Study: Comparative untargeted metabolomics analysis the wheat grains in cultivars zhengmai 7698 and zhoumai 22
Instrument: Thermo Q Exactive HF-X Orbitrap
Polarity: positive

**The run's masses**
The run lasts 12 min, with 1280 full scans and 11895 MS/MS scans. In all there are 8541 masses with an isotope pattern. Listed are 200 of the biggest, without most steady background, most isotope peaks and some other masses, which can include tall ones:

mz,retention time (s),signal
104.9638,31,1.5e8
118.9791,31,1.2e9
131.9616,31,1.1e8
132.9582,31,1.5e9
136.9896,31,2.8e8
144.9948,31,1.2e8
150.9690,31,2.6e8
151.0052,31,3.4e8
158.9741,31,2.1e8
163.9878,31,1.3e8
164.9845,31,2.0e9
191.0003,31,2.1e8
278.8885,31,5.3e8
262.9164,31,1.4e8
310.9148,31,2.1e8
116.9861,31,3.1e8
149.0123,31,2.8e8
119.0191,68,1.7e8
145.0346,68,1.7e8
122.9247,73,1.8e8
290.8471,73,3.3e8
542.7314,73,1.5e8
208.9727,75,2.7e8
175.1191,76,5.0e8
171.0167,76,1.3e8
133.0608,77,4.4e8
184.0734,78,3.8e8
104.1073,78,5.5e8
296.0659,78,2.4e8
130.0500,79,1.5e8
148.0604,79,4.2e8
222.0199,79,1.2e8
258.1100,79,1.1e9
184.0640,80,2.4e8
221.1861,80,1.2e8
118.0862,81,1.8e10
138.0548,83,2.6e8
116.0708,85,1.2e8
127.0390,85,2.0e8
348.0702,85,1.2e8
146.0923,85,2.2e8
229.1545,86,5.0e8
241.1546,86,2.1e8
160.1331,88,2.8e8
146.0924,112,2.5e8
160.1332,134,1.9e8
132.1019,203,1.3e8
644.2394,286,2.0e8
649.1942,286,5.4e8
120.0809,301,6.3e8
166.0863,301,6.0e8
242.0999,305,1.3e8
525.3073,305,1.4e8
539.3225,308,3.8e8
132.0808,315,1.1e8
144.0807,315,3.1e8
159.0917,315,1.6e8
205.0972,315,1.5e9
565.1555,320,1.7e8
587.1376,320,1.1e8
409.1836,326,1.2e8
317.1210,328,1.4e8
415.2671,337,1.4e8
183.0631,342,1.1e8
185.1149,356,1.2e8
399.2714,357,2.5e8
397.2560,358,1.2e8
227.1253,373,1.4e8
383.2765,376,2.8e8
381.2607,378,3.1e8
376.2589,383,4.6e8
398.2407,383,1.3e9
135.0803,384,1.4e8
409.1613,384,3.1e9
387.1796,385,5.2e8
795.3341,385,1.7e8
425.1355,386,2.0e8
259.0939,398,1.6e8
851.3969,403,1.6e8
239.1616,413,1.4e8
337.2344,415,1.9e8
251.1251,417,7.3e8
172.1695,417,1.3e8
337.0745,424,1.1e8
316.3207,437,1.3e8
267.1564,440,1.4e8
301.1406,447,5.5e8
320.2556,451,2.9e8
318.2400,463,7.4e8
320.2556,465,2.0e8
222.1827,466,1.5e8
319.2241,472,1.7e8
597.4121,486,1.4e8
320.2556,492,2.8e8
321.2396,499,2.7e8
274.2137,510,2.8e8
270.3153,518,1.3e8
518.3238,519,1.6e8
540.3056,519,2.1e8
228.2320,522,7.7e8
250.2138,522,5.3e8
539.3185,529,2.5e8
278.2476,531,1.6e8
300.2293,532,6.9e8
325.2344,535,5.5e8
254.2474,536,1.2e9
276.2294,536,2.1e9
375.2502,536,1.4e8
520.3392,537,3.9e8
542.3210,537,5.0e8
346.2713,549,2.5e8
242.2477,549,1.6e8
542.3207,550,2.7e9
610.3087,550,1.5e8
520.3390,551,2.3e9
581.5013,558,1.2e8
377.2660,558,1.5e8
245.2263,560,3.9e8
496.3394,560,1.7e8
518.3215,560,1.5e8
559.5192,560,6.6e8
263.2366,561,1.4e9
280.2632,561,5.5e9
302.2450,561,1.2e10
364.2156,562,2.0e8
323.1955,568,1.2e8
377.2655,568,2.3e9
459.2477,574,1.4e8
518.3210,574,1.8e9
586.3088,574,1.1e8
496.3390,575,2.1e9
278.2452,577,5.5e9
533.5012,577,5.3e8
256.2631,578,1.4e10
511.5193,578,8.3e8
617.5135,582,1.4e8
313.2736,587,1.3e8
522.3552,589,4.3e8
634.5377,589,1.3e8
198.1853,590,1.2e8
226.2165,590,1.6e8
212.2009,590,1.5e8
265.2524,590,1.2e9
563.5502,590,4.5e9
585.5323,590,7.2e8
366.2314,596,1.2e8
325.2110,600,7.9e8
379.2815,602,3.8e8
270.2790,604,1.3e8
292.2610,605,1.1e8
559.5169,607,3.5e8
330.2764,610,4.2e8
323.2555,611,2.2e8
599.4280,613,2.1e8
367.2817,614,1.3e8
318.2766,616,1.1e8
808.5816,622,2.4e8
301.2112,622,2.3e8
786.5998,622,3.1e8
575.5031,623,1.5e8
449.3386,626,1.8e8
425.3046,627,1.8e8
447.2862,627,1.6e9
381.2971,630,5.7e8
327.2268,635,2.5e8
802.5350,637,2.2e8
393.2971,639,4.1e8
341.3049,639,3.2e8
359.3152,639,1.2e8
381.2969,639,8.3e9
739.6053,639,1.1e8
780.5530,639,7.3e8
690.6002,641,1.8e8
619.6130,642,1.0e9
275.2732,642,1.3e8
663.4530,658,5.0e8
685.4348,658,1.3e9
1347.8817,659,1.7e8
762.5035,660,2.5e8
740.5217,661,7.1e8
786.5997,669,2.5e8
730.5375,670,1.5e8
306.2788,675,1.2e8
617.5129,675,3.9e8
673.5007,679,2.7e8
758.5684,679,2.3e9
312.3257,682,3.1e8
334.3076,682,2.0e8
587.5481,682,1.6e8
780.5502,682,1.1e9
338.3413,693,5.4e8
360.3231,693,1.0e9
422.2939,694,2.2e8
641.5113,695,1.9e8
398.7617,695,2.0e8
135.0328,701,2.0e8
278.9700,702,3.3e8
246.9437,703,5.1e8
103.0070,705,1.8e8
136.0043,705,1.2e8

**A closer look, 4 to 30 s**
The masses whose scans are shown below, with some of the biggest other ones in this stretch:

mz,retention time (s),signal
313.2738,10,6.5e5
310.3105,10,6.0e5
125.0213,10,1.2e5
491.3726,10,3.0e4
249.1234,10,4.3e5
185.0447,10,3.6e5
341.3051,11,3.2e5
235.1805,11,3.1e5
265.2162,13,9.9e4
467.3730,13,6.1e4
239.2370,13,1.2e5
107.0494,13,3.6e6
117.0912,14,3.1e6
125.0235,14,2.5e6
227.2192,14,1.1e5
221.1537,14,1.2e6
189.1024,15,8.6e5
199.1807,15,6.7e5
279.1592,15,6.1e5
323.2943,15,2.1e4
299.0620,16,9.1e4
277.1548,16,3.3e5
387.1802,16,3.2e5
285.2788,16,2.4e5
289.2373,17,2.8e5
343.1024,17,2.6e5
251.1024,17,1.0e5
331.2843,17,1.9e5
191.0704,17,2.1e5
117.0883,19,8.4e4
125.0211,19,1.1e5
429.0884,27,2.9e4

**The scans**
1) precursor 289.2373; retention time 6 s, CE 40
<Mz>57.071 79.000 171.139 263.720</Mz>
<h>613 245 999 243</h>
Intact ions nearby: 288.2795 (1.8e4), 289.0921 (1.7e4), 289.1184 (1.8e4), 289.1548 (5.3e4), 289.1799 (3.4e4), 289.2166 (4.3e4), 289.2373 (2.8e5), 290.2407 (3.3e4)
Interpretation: The ion is C16H33O4+.
Assigned peaks:
57.071: C4H9+
171.139: C10H19O2+

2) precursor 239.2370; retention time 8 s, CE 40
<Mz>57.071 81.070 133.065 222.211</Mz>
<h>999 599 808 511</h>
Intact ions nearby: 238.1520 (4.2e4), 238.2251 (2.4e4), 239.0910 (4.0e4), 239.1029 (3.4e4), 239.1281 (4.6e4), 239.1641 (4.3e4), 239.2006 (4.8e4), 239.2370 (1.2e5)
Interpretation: The ion is C16H31O+.
Assigned peaks:
57.071: C4H9+
81.070: C6H9+

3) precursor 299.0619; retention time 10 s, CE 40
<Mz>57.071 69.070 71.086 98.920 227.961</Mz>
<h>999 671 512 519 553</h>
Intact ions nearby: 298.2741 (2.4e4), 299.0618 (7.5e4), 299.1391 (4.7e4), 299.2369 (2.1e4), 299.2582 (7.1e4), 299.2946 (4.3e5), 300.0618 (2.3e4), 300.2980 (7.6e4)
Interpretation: Tentative composition C12H16N2O3PS+. The spectrum may be mixed.
Assigned peaks:
57.071: C4H9+
69.070: C5H9+
71.086: C5H11+

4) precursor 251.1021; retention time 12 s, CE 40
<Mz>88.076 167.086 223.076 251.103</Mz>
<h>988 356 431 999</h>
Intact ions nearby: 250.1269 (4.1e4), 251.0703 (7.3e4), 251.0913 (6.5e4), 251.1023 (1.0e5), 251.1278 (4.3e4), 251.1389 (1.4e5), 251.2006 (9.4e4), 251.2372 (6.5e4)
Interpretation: Tentative composition C12H15N2O4+. Another ion of the same compound would help confirm this. The spectrum may be mixed.
Assigned peaks:
88.076: C4H10NO+
251.103: C12H15N2O4+ precursor

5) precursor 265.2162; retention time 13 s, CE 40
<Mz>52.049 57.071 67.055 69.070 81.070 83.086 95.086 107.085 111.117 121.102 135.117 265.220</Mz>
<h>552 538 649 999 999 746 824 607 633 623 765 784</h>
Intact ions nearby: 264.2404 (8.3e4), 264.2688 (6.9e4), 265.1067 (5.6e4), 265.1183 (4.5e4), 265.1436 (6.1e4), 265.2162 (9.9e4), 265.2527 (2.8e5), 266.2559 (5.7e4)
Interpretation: The ion is C17H29O2+.
Assigned peaks:
57.071: C4H9+
67.055: C5H7+
69.070: C5H9+
81.070: C6H9+
83.086: C6H11+
95.086: C7H11+
107.085: C8H11+
111.117: C8H15+
121.102: C9H13+
135.117: C10H15+

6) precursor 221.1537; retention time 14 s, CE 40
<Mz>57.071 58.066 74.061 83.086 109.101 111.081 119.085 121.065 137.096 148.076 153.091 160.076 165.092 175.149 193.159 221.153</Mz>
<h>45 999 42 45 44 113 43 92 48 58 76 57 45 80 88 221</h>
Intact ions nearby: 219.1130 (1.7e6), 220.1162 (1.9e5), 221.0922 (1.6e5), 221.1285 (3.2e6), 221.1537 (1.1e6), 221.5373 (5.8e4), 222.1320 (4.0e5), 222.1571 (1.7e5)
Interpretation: Tentative composition C14H21O2+. The spectrum may be mixed.

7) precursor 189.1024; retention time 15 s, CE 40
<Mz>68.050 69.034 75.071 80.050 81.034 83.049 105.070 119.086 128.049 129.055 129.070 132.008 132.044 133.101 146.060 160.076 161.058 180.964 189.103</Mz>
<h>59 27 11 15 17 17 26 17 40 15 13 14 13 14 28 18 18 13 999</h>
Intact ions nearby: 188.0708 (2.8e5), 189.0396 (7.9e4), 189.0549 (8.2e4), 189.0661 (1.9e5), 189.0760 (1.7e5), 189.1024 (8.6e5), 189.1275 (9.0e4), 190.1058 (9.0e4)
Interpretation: Tentative composition C11H13N2O+.
Assigned peaks:
68.050: C4H6N+
69.034: C4H5O+
80.050: C5H6N+
81.034: C5H5O+
83.049: C5H7O+
105.070: C8H9+ (C3H4N2O lost)
119.086: C9H11+ (C2H2N2O lost)
128.049: C9H6N+ (C2H7NO lost)
129.070: C10H9+ (CH4N2O lost)
132.044: C8H6NO+ (C3H7N lost)
133.101: C10H13+ (CN2O lost)
146.060: C9H8NO+ (C2H5N lost)
160.076: C10H10NO+ (CH3N lost)
189.103: C11H13N2O+ precursor

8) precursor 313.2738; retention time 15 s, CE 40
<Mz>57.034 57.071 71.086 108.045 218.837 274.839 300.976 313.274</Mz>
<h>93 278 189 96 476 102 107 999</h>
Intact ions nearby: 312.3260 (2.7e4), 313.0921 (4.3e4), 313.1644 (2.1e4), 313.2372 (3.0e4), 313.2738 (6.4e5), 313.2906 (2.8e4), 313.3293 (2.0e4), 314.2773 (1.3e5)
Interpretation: Tentative composition C19H37O3+.

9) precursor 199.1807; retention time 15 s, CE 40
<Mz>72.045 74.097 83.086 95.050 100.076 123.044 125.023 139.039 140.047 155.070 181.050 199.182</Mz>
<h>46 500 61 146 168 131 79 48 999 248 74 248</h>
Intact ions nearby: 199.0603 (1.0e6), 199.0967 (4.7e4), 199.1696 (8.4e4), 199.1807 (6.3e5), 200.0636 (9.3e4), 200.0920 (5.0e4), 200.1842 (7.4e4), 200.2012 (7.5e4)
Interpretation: C11H23N2O+; most likely C11H22N2O as [M+H]+. No structure assigned. Much of the strong signal is not assigned to this ion. The spectrum may be mixed.

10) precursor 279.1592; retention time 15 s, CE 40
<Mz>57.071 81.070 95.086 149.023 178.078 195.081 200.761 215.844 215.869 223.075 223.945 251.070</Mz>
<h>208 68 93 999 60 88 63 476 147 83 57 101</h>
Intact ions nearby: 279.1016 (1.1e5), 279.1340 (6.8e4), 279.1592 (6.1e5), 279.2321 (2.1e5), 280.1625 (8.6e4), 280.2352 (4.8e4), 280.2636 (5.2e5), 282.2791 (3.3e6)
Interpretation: C16H23O4+; most likely C16H22O4 as [M+H]+. No structure assigned. Likely class: Benzene and substituted derivatives.
Structure candidates for C16H22O4 [M+H]+, most likely first:
0.39 Dibutyl phthalate, CCCCOC(=O)c1ccccc1C(=O)OCCCC
0.07 Diisobutyl phthalate, CC(C)COC(=O)c1ccccc1C(=O)OCC(C)C
0.04 MEHP, CCCCC(CC)COC(=O)c1ccccc1C(=O)O
0.50 something else
Assigned peaks:
57.071: C4H9+
81.070: C6H9+
95.086: C7H11+
149.023: C8H5O3+
195.081: C14H11O+

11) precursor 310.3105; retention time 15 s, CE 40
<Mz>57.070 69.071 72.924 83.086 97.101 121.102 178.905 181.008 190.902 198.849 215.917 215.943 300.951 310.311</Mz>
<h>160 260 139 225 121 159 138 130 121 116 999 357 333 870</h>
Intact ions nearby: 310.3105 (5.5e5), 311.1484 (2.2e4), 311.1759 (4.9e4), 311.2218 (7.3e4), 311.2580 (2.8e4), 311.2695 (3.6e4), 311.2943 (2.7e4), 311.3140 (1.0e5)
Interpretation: The ion is C20H40NO+. This scan alone may not settle the call. Much of the strong signal is not assigned to this ion.

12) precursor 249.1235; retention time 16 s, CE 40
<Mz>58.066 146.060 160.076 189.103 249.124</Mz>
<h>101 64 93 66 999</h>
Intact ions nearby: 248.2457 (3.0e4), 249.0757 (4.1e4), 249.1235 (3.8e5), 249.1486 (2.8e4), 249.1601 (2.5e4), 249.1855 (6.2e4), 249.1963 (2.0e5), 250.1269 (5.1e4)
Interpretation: C13H17N2O3+; most likely C13H16N2O3 as [M+H]+. No structure assigned. This scan alone may not settle the call. The spectrum may be mixed.
Structure candidates for C13H16N2O3 [M+H]+, most likely first:
0.12 O=C(CO)N1CC2CC(C1)c1cccc(=O)n1C2
0.06 O=C(O)CN1CC2CC(C1)c1cccc(=O)n1C2
0.03 O=COCN1CC2CC(C1)c1cccc(=O)n1C2
0.03 CC(NCCc1c[nH]c2ccc(O)cc12)C(=O)O
0.76 something else
Assigned peaks:
58.066: C3H8N+
146.060: C9H8NO+
160.076: C10H10NO+ (C3H7NO2 lost)
189.103: C11H13N2O+ (C2H4O2 lost)
249.124: C13H17N2O3+ precursor

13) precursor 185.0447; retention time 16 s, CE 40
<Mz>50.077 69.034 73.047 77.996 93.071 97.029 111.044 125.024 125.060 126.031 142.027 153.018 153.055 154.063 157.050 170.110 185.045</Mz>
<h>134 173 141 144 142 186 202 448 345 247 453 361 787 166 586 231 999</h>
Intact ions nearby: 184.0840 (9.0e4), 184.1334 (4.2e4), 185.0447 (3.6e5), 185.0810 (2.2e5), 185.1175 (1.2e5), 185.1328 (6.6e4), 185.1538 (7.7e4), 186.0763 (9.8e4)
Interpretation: C8H9O5+; most likely C8H8O5 as [M+H]+. No structure assigned. The spectrum may be mixed.
Structure candidates for C8H8O5 [M+H]+, most likely first:
0.36 2-hydroxy-3,5-dimethoxycyclohexa-2,5-diene-1,4-dione, COC1=CC(=O)C(O)=C(OC)C1=O
0.06 COC1=C(C)C(=O)C(O)=C(O)C1=O
0.04 Spinulosin, COC1=C(O)C(=O)C(C)=C(O)C1=O
0.54 something else
Assigned peaks:
69.034: C4H5O+
97.029: C5H5O2+ (C3H4O3 lost)
111.044: C6H7O2+ (C2H2O3 lost)
125.024: C6H5O3+ (C2H4O2 lost)
126.031: C6H6O3+•
142.027: C6H6O4+•
153.018: C7H5O4+ (CH4O lost)
157.050: C7H9O4+ (CO lost)
185.045: C8H9O5+ precursor

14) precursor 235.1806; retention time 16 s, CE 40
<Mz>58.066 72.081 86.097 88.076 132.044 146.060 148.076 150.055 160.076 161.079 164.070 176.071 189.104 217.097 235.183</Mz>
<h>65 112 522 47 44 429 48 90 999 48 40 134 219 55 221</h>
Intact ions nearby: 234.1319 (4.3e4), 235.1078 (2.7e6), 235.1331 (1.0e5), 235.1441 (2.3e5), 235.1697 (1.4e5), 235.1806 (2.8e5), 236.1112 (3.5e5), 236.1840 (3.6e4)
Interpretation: Tentative composition C14H23N2O+. The spectrum may be mixed.

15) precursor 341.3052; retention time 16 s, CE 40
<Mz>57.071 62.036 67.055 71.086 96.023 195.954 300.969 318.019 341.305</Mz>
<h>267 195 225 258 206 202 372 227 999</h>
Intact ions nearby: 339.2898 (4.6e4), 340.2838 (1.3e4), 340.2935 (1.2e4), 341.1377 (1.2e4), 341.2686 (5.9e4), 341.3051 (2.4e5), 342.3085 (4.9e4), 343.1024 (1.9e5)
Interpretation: Tentative composition C21H41O3+.

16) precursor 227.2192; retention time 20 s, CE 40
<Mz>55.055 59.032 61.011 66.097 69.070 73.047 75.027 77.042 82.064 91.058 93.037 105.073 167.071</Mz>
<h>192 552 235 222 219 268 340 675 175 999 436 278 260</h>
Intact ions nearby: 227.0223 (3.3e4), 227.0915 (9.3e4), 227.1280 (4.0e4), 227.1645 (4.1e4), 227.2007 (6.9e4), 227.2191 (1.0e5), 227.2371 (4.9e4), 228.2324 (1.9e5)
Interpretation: Formula: undetermined. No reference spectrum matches. The spectrum may be mixed.

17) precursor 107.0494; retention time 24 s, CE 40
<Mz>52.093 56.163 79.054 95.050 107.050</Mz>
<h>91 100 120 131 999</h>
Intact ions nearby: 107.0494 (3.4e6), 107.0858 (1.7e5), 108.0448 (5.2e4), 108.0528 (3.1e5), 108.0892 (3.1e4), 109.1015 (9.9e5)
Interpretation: Tentative composition C7H7O+.
Assigned peaks:
79.054: C6H7+ (CO lost)
107.050: C7H7O+ precursor

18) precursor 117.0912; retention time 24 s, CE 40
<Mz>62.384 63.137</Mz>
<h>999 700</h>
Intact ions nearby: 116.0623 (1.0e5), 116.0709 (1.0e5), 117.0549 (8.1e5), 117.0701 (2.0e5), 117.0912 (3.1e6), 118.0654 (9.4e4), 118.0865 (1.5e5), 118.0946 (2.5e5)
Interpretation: Tentative composition C6H13O2+. Possibly formed in the source. Much of the strong signal is not assigned to this ion.

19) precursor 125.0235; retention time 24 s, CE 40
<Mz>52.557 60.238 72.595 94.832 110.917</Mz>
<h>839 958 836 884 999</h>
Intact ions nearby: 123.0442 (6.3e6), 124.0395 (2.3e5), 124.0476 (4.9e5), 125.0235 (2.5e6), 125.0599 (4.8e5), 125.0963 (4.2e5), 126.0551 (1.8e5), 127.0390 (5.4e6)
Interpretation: The ion is C6H5O3+. Possibly formed in the source. Much of the strong signal is not assigned to this ion.

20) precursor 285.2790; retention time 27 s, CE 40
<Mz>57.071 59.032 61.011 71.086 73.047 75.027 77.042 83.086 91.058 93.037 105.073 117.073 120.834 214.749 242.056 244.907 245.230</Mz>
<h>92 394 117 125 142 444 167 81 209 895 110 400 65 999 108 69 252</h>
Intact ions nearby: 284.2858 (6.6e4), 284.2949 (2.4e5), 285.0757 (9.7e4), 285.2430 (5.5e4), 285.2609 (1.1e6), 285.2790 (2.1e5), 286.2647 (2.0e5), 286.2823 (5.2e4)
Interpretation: Tentative composition C18H37O2+. The call may need more than this one scan. Much of the strong signal is not assigned to this ion. The spectrum may be mixed.

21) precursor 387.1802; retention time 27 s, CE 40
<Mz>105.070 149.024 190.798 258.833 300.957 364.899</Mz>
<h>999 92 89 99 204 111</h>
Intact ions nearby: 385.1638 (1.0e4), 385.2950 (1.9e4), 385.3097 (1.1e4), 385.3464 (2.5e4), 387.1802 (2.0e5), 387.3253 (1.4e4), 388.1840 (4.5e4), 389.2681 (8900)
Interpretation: Tentative composition C22H27O6+.
Assigned peaks:
105.070: C8H9+
149.024: C8H5O3+

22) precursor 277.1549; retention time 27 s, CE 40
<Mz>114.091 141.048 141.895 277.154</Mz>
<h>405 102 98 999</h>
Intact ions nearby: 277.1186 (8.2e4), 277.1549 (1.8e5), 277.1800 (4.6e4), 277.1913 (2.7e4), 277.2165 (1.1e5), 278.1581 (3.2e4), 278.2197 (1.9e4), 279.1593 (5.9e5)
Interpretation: Tentative composition C15H21N2O3+. This scan alone may not settle the call. The spectrum may be mixed.
Assigned peaks:
114.091: C6H12NO+
277.154: C15H21N2O3+ precursor

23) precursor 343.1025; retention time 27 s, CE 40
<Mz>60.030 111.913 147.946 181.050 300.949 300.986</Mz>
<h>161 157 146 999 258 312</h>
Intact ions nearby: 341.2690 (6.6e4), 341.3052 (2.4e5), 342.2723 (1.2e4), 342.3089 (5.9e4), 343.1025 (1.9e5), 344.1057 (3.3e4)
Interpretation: Tentative composition C15H19O9+. Much of the strong signal is not assigned to this ion.

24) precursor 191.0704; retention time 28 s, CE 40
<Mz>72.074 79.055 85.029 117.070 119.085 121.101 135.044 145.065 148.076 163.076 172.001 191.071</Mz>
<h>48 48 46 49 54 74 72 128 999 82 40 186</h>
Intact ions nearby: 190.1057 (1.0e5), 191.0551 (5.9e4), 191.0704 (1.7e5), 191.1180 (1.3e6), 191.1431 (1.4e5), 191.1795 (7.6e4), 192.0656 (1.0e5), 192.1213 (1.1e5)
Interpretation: Tentative composition C11H11O3+. Another ion of the same compound would help confirm this. The spectrum may be mixed.

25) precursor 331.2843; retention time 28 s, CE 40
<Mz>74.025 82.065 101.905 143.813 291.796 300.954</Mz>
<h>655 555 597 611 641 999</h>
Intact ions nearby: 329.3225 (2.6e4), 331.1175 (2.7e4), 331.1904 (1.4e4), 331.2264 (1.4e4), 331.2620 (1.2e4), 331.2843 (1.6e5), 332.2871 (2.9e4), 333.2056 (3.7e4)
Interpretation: Tentative composition C19H39O4+. This scan alone may not settle the call. Much of the strong signal is not assigned to this ion.

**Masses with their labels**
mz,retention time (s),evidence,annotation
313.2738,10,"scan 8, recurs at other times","tentatively C19H37O3+ (perhaps background, or a peak's tail)"
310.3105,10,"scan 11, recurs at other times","probably C20H40NO+ (the spectrum may be mixed) (perhaps background, or a peak's tail)"
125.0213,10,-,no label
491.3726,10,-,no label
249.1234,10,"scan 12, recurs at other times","probably C13H16N2O3 [M+H]+ (the spectrum may be mixed) (perhaps background, or a peak's tail)"
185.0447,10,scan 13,probably C8H8O5 [M+H]+ (the spectrum may be mixed)
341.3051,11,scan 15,tentatively C21H41O3+
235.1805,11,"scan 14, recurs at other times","tentatively C14H23N2O+ (the spectrum may be mixed) (perhaps background, or a peak's tail)"
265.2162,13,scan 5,C17H29O2+
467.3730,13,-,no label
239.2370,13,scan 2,C16H31O+
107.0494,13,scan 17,tentatively C7H7O+
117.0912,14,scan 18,tentatively C6H13O2+ (the spectrum may be mixed)
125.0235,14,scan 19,probably C6H5O3+ (the spectrum may be mixed)
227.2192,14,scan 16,no label
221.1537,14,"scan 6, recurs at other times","tentatively C14H21O2+ (the spectrum may be mixed) (perhaps background, or a peak's tail)"
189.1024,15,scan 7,tentatively C11H13N2O+
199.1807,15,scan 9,probably C11H22N2O [M+H]+ (the spectrum may be mixed)
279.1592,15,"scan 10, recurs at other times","probably C16H22O4 [M+H]+ (perhaps background, or a peak's tail)"
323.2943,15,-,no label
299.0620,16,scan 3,tentatively C12H16N2O3PS+ (the spectrum may be mixed)
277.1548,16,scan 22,tentatively C15H21N2O3+ (the spectrum may be mixed)
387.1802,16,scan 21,tentatively C22H27O6+
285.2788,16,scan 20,tentatively C18H37O2+ (the spectrum may be mixed)
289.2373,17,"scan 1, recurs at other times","C16H33O4+ (perhaps background, or a peak's tail)"
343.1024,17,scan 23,tentatively C15H19O9+ (the spectrum may be mixed)
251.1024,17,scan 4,tentatively C12H15N2O4+ (the spectrum may be mixed)
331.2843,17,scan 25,tentatively C19H39O4+ (the spectrum may be mixed)
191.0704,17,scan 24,tentatively C11H11O3+ (the spectrum may be mixed)
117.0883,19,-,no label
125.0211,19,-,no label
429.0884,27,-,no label